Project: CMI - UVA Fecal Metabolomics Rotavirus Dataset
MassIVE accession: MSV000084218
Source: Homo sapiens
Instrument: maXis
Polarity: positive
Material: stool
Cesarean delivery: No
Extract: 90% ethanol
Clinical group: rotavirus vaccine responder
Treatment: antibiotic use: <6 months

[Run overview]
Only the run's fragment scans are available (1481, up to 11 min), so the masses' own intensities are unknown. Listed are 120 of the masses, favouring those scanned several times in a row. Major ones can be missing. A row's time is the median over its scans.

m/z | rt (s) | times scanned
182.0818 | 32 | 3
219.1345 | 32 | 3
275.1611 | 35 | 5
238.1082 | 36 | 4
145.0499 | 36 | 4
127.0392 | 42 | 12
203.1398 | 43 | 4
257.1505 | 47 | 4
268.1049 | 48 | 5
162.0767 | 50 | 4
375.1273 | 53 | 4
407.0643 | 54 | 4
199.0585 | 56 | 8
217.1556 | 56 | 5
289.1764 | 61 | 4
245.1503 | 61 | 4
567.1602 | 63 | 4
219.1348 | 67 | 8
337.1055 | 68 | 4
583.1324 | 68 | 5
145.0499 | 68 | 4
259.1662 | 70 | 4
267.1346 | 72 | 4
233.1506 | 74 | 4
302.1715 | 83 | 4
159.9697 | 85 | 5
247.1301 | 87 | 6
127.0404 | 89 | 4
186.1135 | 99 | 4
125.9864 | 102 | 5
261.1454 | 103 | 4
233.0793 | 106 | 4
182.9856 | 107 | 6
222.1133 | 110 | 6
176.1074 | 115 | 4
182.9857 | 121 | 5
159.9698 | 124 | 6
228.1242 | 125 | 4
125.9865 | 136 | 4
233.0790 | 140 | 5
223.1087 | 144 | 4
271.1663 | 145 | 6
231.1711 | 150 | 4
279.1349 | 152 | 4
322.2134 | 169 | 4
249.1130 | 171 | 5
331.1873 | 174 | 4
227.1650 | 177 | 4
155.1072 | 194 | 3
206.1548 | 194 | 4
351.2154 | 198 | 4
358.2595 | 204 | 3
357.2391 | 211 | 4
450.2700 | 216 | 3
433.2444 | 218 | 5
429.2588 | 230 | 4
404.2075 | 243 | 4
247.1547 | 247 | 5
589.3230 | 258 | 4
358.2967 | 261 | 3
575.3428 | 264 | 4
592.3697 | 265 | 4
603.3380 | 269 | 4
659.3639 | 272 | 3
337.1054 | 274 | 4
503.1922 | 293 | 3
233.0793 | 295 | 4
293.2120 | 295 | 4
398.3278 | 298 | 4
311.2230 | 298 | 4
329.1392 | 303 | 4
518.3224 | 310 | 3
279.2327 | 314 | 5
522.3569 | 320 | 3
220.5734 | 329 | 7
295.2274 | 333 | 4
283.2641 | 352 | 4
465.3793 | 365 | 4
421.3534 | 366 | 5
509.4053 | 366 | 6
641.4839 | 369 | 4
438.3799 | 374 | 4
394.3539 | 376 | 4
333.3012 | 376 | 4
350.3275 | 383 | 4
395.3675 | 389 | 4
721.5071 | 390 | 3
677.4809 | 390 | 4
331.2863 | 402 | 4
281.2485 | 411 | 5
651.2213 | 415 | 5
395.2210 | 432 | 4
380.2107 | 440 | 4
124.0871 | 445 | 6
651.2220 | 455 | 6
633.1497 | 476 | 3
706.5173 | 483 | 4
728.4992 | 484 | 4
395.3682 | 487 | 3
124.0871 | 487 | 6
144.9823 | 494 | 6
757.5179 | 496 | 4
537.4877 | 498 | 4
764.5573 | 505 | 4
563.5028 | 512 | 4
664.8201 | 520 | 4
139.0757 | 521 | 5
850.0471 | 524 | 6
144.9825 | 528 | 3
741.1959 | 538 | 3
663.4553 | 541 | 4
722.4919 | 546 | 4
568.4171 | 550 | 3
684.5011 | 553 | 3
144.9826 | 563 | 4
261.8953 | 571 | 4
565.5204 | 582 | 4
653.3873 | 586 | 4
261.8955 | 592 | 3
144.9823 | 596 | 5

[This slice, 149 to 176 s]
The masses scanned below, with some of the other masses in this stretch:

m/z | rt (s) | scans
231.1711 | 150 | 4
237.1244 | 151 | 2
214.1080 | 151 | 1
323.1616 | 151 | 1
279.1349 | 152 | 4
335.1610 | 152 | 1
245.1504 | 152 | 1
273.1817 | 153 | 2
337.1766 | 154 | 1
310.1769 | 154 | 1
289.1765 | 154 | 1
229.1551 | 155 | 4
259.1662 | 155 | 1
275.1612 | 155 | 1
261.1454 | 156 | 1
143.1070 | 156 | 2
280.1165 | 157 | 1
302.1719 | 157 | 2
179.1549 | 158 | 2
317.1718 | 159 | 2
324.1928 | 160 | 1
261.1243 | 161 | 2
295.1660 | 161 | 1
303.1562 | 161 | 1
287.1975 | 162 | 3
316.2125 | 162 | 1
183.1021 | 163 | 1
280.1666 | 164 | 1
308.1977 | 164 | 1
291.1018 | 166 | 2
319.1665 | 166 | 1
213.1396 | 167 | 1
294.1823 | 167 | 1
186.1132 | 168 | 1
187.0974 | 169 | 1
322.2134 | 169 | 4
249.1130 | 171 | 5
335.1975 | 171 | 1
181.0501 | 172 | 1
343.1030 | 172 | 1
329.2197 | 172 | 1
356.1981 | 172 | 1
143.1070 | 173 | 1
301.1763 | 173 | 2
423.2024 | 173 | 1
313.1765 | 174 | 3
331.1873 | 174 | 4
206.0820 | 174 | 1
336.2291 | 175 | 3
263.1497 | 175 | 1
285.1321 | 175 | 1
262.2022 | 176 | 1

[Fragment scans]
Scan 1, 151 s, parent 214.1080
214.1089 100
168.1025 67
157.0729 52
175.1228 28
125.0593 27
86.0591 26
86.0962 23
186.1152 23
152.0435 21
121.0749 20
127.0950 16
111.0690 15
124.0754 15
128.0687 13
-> Composition C10H16NO4+; not identified further.

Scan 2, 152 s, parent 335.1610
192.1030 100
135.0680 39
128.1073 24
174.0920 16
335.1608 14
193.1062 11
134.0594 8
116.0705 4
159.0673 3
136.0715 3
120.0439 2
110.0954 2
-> Ion formula probably C17H23N2O5+. This ion alone may not settle the call.
Peaks: 116.0705 C5H10NO2+; 128.1073 C7H14NO+; 134.0594 C8H8NO+; 135.0680 C8H9NO+•; 174.0920 C11H12NO+; 192.1030 C11H14NO2+; 335.1608 C17H23N2O5+ precursor

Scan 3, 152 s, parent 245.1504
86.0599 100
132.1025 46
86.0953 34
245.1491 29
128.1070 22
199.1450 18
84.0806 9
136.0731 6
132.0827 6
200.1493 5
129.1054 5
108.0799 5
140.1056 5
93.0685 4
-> Ion C11H21N2O4+, likely [M+H]+ of C11H20N2O4; structure open. Class: Carboxylic acids and derivatives.
Structure candidates for C11H20N2O4 [M+H]+, most likely first: hydroxyprolyl-l-leucine, CC(C)CC(NC(=O)C1CC(O)CN1)C(=O)O (0.21); Hydroxyprolyl-Isoleucine, CCC(C)C(NC(=O)C1CC(O)CN1)C(=O)O (0.19); something else (0.60)
Peaks: 84.0806 C5H10N+; 86.0599 C4H8NO+; 128.1070 C7H14NO+; 132.1025 C6H14NO2+; 199.1450 C10H19N2O2+ (loss of CH2O2); 245.1491 C11H21N2O4+ precursor

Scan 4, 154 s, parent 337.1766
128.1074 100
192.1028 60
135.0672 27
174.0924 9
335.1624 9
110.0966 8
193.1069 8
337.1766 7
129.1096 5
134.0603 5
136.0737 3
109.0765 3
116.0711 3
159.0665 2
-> Ion C17H25N2O5+, likely [M+H]+ of C17H24N2O5; structure open. Class: Carboxylic acids and derivatives.
Peaks: 110.0966 C7H12N+; 128.1074 C7H14NO+; 134.0603 C8H8NO+; 135.0672 C8H9NO+•; 174.0924 C11H12NO+; 192.1028 C11H14NO2+; 337.1766 C17H25N2O5+ precursor

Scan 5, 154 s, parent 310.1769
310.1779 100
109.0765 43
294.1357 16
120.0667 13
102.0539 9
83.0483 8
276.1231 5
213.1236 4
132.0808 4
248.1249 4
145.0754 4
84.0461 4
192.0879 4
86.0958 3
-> Ion formula probably C15H24N3O4+.
Peaks: 83.0483 C5H7O+; 86.0958 C5H12N+; 109.0765 C6H9N2+; 120.0667 C4H10NO3+; 132.0808 C9H10N+; 145.0754 C9H9N2+; 213.1236 C10H17N2O3+ (loss of C5H7NO); 310.1779 C15H24N3O4+ precursor

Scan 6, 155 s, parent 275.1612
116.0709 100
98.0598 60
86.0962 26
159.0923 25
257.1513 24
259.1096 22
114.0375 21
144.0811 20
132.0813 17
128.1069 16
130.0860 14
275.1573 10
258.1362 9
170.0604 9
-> Ion C12H23N2O5+, likely [M+H]+ of C12H22N2O5; structure open. Class: Carboxylic acids and derivatives.
Peaks: 86.0962 C5H12N+; 98.0598 C5H8NO+; 116.0709 C5H10NO2+; 128.1069 C7H14NO+; 130.0860 C6H12NO2+; 132.0813 C9H10N+; 144.0811 C10H10N+; 159.0923 C10H11N2+; 257.1513 C12H21N2O4+ (loss of H2O); 275.1573 C12H23N2O5+ precursor

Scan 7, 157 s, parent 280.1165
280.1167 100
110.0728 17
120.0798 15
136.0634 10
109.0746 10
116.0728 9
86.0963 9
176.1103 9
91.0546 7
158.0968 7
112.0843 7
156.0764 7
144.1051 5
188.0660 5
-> Composition C12H19NNaO5+; not identified further. This ion alone may not settle the call.

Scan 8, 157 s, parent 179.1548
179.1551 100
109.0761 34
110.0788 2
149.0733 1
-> Composition C11H19N2+; not identified further.
Peaks: 109.0761 C6H9N2+ (loss of C5H10); 179.1551 C11H19N2+ precursor

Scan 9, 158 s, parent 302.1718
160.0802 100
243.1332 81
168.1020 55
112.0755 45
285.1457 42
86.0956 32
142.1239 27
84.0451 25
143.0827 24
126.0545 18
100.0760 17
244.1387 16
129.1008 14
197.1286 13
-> Ion formula probably C13H24N3O5+.
Peaks: 84.0451 C4H6NO+; 86.0956 C5H12N+; 100.0760 C5H10NO+; 112.0755 C6H10NO+; 126.0545 C6H8NO2+; 143.0827 C6H11N2O2+; 168.1020 C9H14NO2+; 197.1286 C10H17N2O2+; 243.1332 C11H19N2O4+ (loss of C2H5NO); 285.1457 C13H21N2O5+ (loss of NH3)

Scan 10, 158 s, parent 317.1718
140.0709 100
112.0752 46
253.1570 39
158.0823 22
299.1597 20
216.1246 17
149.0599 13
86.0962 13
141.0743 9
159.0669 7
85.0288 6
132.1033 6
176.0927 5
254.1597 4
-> Ion formula probably C14H25N2O6+.
Peaks: 85.0288 C4H5O2+; 86.0962 C5H12N+; 112.0752 C6H10NO+; 140.0709 C7H10NO2+; 149.0599 C9H9O2+; 158.0823 C7H12NO3+; 176.0927 C7H14NO4+; 299.1597 C14H23N2O5+ (loss of H2O)

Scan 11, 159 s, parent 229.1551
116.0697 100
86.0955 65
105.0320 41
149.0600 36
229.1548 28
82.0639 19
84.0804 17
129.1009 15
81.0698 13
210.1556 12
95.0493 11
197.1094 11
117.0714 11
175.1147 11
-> Ion C11H21N2O3+, likely [M+H]+ of C11H20N2O3; structure open.

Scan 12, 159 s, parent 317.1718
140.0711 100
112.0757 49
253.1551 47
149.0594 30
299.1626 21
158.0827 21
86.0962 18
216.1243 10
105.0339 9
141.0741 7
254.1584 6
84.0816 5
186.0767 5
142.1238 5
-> Ion formula probably C14H25N2O6+.
Peaks: 84.0816 C5H10N+; 86.0962 C5H12N+; 105.0339 C7H5O+; 112.0757 C6H10NO+; 140.0711 C7H10NO2+; 142.1238 C8H16NO+; 149.0594 C9H9O2+; 186.0767 C8H12NO4+; 216.1243 C10H18NO4+; 253.1551 C13H21N2O3+ (loss of CH2O2 + H2O)

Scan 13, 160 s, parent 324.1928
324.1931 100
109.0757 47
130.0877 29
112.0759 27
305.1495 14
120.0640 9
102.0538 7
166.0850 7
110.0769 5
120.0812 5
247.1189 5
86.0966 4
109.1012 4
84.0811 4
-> Ion formula probably C16H26N3O4+.
Peaks: 84.0811 C5H10N+; 86.0966 C5H12N+; 109.0757 C6H9N2+; 109.1012 C8H13+; 112.0759 C6H10NO+; 120.0812 C8H10N+; 324.1931 C16H26N3O4+ precursor

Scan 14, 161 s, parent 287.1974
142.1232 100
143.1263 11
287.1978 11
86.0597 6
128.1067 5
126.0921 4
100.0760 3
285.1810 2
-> Ion C14H27N2O4+, likely [M+H]+ of C14H26N2O4; structure open. Class: Carboxylic acids and derivatives.
Peaks: 86.0597 C4H8NO+; 128.1067 C7H14NO+; 142.1232 C8H16NO+; 287.1978 C14H27N2O4+ precursor

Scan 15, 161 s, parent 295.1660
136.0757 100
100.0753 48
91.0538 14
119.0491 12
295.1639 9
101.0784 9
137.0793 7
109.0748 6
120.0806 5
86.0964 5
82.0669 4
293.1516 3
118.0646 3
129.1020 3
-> [M+H]+ of C15H22N2O4. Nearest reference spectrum H-Tyr-Leu-OH, CC(C)CC(NC(=O)C(N)Cc1ccc(O)cc1)C(=O)O; the fit is partial, so an isomer is as likely. Could also be H-Tyr-Ile-OH (CCC(C)C(NC(=O)C(N)Cc1ccc(O)cc1)C(=O)O).
Peaks: 86.0964 C5H12N+; 91.0538 C7H7+; 119.0491 C8H7O+; 136.0757 C8H10NO+; 295.1639 C15H23N2O4+ precursor

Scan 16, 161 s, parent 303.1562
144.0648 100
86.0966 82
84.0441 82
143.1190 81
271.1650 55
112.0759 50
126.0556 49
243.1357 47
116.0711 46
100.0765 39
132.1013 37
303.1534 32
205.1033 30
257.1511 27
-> Ion formula probably C13H23N2O6+. Class: Carboxylic acids and derivatives.
Peaks: 84.0441 C4H6NO+; 86.0966 C5H12N+; 100.0765 C5H10NO+; 112.0759 C6H10NO+; 116.0711 C5H10NO2+; 126.0556 C6H8NO2+; 132.1013 C6H14NO2+; 143.1190 C7H15N2O+; 144.0648 C6H10NO3+; 243.1357 C11H19N2O4+ (loss of C2H4O2); 257.1511 C12H21N2O4+ (loss of CH2O2); 303.1534 C13H23N2O6+ precursor

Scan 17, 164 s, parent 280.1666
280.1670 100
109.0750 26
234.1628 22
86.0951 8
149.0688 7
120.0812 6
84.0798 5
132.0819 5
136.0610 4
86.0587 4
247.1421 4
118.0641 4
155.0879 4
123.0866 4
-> Ion formula probably C14H22N3O3+.

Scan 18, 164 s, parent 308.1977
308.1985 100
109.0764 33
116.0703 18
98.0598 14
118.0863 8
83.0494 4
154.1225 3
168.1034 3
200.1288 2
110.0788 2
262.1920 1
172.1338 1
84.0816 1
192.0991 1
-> Ion C16H26N3O3+, likely [M+H]+ of C16H25N3O3; structure open.
Peaks: 83.0494 C5H7O+; 98.0598 C5H8NO+; 109.0764 C6H9N2+; 116.0703 C5H10NO2+; 118.0863 C5H12NO2+; 154.1225 C9H16NO+; 200.1288 C10H18NO3+; 308.1985 C16H26N3O3+ precursor

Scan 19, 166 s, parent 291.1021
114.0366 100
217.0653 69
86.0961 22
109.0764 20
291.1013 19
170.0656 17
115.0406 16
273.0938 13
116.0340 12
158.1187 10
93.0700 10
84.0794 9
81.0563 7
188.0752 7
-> Formula candidates: C11H19N2O5S+ 0.66. If right, neutral C11H18N2O5S, [M+H]+. Assuming C11H19N2O5S+: assigned product ions: 217.0653 C8H13N2O3S+, 188.0752 C8H14NO2S+, 158.1187 C8H16NO2+, 116.0340 C4H6NO3+, 114.0366 C5H8NS+, 109.0764 C6H9N2+, 93.0700 C7H9+, 86.0961 C5H12N+.

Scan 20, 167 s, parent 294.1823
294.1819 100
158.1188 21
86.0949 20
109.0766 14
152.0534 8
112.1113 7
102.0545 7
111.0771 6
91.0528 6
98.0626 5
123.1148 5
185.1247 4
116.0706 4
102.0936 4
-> Fragments with one fitting formula: 116.0706 C5H10NO2+, 109.0766 C6H9N2+, 102.0545 C4H8NO2+.

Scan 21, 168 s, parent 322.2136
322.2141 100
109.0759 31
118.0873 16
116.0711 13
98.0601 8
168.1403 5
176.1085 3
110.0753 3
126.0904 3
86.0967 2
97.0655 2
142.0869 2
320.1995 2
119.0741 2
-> Ion formula probably C17H28N3O3+.
Peaks: 86.0967 C5H12N+; 97.0655 C6H9O+; 98.0601 C5H8NO+; 109.0759 C6H9N2+; 116.0711 C5H10NO2+; 118.0873 C5H12NO2+; 142.0869 C7H12NO2+; 322.2141 C17H28N3O3+ precursor

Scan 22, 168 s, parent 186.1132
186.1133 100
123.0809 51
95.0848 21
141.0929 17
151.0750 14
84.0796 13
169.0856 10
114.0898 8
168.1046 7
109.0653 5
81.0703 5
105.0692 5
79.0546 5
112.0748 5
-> Composition C9H16NO3+; not identified further.
Peaks: 79.0546 C6H7+; 81.0703 C6H9+; 95.0848 C7H11+ (loss of C2H5NO3); 105.0692 C8H9+; 109.0653 C7H9O+ (loss of C2H7NO2); 123.0809 C8H11O+ (loss of CH5NO2); 151.0750 C9H11O2+ (loss of H2O + NH3); 169.0856 C9H13O3+ (loss of NH3); 186.1133 C9H16NO3+ precursor

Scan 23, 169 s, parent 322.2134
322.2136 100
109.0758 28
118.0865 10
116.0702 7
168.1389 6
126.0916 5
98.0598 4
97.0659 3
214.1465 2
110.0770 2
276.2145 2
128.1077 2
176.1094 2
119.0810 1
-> Ion formula probably C17H28N3O3+.
Peaks: 97.0659 C6H9O+; 98.0598 C5H8NO+; 109.0758 C6H9N2+; 116.0702 C5H10NO2+; 118.0865 C5H12NO2+; 119.0810 C4H11N2O2+; 126.0916 C7H12NO+; 128.1077 C7H14NO+; 168.1389 C10H18NO+; 322.2136 C17H28N3O3+ precursor

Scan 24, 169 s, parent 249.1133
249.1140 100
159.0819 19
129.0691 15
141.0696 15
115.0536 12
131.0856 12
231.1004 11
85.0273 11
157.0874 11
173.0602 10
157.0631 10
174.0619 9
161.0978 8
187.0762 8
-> Composition C14H17O4+; not identified further.

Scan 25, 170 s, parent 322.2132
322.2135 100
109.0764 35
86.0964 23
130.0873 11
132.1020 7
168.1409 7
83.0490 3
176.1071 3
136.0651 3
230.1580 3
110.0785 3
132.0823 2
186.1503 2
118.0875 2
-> Composition C17H28N3O3+; not identified further. Class: Carboxylic acids and derivatives.
Peaks: 83.0490 C5H7O+; 86.0964 C5H12N+; 109.0764 C6H9N2+; 130.0873 C6H12NO2+; 132.1020 C6H14NO2+; 176.1071 C11H14NO+; 322.2135 C17H28N3O3+ precursor

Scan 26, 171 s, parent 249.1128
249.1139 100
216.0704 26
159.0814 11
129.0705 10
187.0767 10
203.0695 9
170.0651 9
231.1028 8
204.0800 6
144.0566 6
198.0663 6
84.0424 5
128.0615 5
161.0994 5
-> Losses from the precursor: H2O to 231.1028, C2H6O to 203.0695. Fragments with one fitting formula: 129.0705 C10H9+.

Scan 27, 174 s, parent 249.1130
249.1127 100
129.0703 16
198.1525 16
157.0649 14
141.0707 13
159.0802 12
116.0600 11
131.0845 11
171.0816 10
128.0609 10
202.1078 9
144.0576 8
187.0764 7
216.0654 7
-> Composition C14H17O4+; not identified further.

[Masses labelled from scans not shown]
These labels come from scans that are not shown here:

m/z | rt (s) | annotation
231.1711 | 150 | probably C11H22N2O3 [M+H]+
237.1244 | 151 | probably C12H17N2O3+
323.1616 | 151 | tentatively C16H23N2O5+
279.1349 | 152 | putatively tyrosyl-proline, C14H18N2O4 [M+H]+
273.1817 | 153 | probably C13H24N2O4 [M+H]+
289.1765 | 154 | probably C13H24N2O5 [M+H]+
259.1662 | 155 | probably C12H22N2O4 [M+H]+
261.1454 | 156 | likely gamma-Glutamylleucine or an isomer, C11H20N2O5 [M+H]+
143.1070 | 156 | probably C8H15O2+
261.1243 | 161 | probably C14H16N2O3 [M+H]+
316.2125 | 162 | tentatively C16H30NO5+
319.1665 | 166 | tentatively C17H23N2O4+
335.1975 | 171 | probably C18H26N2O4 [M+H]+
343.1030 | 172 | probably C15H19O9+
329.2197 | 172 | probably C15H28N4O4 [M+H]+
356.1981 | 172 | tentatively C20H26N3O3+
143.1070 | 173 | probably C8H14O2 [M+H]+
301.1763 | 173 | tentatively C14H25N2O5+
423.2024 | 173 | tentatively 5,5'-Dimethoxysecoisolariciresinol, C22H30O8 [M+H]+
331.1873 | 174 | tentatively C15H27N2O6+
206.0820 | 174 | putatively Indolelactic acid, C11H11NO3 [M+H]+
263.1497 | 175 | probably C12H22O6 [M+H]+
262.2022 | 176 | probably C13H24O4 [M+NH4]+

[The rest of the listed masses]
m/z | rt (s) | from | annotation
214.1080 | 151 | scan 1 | probably C10H16NO4+
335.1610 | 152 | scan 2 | tentatively C17H23N2O5+
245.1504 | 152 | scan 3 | probably C11H20N2O4 [M+H]+
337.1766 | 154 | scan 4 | probably C17H24N2O5 [M+H]+
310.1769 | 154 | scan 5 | tentatively C15H24N3O4+
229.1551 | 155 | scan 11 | probably C11H20N2O3 [M+H]+
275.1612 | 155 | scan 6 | probably C12H22N2O5 [M+H]+
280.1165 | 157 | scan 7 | probably C12H19NNaO5+
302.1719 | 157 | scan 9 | tentatively C13H24N3O5+
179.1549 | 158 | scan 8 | C11H19N2+
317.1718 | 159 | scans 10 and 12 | tentatively C14H25N2O6+
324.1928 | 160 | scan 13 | tentatively C16H26N3O4+
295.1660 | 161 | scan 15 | tentatively H-Tyr-Leu-OH or an isomer, C15H22N2O4 [M+H]+
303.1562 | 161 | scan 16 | tentatively C13H23N2O6+
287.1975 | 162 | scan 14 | probably C14H26N2O4 [M+H]+
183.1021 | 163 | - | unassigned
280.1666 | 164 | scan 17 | tentatively C14H22N3O3+
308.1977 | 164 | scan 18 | probably C16H25N3O3 [M+H]+
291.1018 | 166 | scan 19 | unassigned
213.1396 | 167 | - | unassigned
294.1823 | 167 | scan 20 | unassigned
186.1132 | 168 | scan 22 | C9H16NO3+
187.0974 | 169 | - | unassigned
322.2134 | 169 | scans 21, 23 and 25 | tentatively C17H28N3O3+
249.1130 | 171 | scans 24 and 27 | probably C14H17O4+
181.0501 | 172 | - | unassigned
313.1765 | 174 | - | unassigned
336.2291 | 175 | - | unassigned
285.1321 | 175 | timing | probably [M+Na]+ of the molecule that gives 263.1497 (C12H22O6)

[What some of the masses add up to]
- At 175 s, 2 masses probably come from one molecule, C12H22O6: 263.1497 [M+H]+ and 285.1321 [M+Na]+.